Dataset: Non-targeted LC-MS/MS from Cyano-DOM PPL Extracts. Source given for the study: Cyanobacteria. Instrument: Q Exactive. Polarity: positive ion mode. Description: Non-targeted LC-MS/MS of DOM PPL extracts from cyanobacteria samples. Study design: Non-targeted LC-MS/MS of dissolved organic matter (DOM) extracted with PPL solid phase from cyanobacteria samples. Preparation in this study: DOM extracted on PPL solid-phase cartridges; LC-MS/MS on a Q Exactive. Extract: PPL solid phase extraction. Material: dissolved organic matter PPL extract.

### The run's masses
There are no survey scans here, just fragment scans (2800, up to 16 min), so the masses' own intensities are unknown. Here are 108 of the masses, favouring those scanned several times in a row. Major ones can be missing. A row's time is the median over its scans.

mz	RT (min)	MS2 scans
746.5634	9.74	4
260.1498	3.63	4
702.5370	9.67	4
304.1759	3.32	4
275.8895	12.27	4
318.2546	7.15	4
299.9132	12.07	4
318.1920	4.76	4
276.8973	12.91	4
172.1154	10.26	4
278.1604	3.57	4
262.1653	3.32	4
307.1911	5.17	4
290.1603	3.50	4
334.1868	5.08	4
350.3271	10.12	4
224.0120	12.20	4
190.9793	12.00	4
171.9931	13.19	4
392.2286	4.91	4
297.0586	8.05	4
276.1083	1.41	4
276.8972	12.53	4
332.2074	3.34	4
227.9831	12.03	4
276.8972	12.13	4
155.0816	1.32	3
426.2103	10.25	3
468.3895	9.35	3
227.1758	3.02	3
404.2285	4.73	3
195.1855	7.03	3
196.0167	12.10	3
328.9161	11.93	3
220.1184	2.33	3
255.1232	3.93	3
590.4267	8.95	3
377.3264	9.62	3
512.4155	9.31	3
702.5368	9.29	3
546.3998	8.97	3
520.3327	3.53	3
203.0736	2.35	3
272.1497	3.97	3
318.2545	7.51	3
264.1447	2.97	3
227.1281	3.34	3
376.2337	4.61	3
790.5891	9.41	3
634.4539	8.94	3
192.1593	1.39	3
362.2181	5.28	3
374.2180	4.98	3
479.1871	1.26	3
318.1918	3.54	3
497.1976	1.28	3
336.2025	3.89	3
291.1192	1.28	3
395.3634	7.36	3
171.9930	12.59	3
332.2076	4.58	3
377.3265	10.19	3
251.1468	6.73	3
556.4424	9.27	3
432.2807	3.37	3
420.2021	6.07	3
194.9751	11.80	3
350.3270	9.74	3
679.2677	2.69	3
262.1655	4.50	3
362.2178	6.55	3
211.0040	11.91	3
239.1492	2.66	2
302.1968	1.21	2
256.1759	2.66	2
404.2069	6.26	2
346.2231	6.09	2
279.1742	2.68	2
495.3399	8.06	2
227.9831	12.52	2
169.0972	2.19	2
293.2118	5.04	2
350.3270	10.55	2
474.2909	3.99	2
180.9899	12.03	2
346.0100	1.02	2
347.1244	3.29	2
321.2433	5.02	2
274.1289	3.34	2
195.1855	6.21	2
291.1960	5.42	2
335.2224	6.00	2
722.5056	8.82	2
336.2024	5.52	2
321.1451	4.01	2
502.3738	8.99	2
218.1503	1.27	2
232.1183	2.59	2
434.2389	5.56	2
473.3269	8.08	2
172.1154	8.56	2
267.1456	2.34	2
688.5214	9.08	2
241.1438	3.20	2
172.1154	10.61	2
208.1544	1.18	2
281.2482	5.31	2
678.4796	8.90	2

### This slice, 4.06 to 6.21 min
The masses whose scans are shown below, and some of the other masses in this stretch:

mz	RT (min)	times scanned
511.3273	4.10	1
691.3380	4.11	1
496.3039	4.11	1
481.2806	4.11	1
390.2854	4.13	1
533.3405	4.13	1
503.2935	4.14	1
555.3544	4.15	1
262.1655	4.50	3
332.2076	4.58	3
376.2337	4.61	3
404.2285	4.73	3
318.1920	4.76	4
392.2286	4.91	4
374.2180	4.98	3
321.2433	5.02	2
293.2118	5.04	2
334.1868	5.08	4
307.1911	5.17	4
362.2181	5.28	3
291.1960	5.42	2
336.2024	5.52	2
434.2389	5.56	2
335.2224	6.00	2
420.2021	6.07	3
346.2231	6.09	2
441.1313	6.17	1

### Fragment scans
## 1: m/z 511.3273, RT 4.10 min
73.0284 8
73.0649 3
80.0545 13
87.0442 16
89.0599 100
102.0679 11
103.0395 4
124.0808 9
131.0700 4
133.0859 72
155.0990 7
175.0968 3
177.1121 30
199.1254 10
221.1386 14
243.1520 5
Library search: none. No formula scored well. Small ions: 89.0599 C4H9O2+, 87.0442 C4H7O2+, 73.0284 C3H5O2+.

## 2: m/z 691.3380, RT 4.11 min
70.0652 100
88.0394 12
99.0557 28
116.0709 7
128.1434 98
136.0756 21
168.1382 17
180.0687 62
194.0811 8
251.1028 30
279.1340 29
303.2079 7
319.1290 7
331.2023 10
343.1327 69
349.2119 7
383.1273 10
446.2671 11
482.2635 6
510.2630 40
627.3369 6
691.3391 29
[M+H]+ of C34H50N4O9S; a weak lead is Microginin 690, CCCCCCCC(N)C(O)C(=O)NC(Cc1ccc(O)cc1)C(=O)N(C)C(CC[S+](C)[O-])C(=O)NC(Cc1ccc(O)cc1)C(=O)O or something close to it.
Assigned peaks: 691.3391 C34H51N4O9S+ (precursor) | 627.3369 C33H47N4O8+ (CH4OS lost) | 383.1273 C17H23N2O6S+ | 349.2119 C19H29N2O4+ | 331.2023 C19H27N2O3+ | 303.2079 C18H27N2O2+ | 279.1340 C14H19N2O4+ | 251.1028 C12H15N2O4+ | 194.0811 C10H12NO3+ | 180.0687 C6H14NO3S+ | 168.1382 C10H18NO+ | 136.0756 C8H10NO+ | 128.1434 C8H18N+ | 116.0709 C5H10NO2+ | 99.0557 C4H7N2O+ | 88.0394 C3H6NO2+ | 70.0652 C4H8N+

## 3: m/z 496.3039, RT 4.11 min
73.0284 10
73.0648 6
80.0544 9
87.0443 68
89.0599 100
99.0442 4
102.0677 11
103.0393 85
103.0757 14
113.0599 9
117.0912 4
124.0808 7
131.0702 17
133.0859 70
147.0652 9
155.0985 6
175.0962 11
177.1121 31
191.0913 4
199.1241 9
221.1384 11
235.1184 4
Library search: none. Ranked ion formulas (unconfirmed): C23H47NO8P+ 0.75. The first would be C23H46NO8P as [M+H]+. If C23H47NO8P+: assigned product ions: 221.1384 C10H21O5+, 191.0913 C8H15O5+, 177.1121 C8H17O4+, 175.0962 C8H15O4+, 147.0652 C6H11O4+, 133.0859 C6H13O3+, 131.0702 C6H11O3+, 117.0912 C6H13O2+, 113.0599 C6H9O2+, 103.0757 C5H11O2+, 103.0393 C4H7O3+, 99.0442 C5H7O2+, 89.0599 C4H9O2+, 87.0443 C4H7O2+, 73.0648 C4H9O+, 73.0284 C3H5O2+.

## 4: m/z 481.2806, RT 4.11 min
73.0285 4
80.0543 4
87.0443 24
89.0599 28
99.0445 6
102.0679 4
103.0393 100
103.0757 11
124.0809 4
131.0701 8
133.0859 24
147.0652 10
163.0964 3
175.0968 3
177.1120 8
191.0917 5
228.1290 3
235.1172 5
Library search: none. Ranked ion formulas (unconfirmed): C26H41O8+ 0.83. If C26H41O8+: assigned product ions: 235.1172 C10H19O6+, 191.0917 C8H15O5+, 177.1120 C8H17O4+, 147.0652 C6H11O4+, 133.0859 C6H13O3+, 131.0701 C6H11O3+, 103.0757 C5H11O2+, 103.0393 C4H7O3+, 99.0445 C5H7O2+, 89.0599 C4H9O2+, 87.0443 C4H7O2+, 73.0285 C3H5O2+.

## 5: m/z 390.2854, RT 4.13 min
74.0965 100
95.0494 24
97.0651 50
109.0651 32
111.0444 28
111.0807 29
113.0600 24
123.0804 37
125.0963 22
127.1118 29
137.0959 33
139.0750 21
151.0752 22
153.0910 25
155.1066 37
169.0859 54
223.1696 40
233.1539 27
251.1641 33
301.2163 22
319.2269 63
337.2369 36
Best ion formula, uncertain: C20H40NO6+.
Assigned peaks: 337.2369 C20H33O4+ (2 H2O + NH3 lost) | 319.2269 C20H31O3+ | 301.2163 C20H29O2+ | 169.0859 C9H13O3+ | 155.1066 C9H15O2+ | 153.0910 C9H13O2+ | 151.0752 C9H11O2+ | 139.0750 C8H11O2+ | 137.0959 C9H13O+ | 127.1118 C8H15O+ | 125.0963 C8H13O+ | 123.0804 C8H11O+ | 113.0600 C6H9O2+ | 111.0807 C7H11O+ | 111.0444 C6H7O2+ | 109.0651 C7H9O+ | 97.0651 C6H9O+ | 95.0494 C6H7O+

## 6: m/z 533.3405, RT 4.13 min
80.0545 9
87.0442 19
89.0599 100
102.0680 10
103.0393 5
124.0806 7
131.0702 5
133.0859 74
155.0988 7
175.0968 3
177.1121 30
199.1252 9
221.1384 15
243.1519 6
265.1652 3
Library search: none. No formula scored well. Small ions: 89.0599 C4H9O2+, 87.0442 C4H7O2+.

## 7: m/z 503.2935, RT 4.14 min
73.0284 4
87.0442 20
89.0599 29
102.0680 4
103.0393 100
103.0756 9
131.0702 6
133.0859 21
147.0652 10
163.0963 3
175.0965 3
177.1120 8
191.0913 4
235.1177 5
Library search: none. No formula scored well. Small ions: 103.0756 C5H11O2+, 103.0393 C4H7O3+, 89.0599 C4H9O2+, 87.0442 C4H7O2+.

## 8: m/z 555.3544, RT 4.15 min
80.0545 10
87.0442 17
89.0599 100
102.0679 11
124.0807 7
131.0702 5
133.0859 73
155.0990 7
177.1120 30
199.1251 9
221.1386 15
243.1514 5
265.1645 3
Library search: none. No formula scored well. Small ions: 89.0599 C4H9O2+, 87.0442 C4H7O2+.

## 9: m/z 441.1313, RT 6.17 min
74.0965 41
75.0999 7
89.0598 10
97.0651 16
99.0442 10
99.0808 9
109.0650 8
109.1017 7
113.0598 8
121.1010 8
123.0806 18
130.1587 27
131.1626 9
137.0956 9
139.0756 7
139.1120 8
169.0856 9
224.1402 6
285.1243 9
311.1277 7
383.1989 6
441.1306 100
Ion C22H26KO7+, likely [M+K]+ of C22H26O7; structure open. This ion alone may not settle the call.
Assigned peaks: 441.1306 C22H26KO7+ (precursor) | 311.1277 C19H19O4+ | 285.1243 C16H22KO2+ | 224.1402 C13H20O3+• | 169.0856 C9H13O3+ | 139.1120 C9H15O+ | 139.0756 C8H11O2+ | 137.0956 C9H13O+ | 123.0806 C8H11O+ | 121.1010 C9H13+ | 113.0598 C6H9O2+ | 109.1017 C8H13+ | 109.0650 C7H9O+ | 99.0808 C6H11O+ | 99.0442 C5H7O2+ | 97.0651 C6H9O+ | 89.0598 C4H9O2+

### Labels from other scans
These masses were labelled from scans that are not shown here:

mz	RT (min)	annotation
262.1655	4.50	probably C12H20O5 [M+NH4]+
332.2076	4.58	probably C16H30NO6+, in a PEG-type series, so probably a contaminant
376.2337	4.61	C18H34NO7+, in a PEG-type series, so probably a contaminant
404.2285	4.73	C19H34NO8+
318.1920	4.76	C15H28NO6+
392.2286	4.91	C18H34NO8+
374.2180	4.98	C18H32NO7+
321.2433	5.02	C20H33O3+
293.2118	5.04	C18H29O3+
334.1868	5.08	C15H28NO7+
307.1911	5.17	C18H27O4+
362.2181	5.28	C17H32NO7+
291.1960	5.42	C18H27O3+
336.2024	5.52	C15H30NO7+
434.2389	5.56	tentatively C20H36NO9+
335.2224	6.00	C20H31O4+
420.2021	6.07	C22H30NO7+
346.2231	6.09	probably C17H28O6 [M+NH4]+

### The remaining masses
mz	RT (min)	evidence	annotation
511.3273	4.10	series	probably an ethoxylated polymer, one of a series 44.026 Da apart in neutral mass
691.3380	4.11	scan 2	tentatively Microginin 690 or an isomer, C34H50N4O9S [M+H]+
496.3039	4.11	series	probably an ethoxylated polymer, one of a series 44.026 Da apart in neutral mass
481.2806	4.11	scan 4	unknown
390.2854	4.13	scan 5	tentatively C20H40NO6+
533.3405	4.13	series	probably an ethoxylated polymer, one of a series 44.026 Da apart in neutral mass
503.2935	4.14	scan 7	unknown
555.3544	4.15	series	probably an ethoxylated polymer, one of a series 44.026 Da apart in neutral mass
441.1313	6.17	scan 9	probably C22H26O7 [M+K]+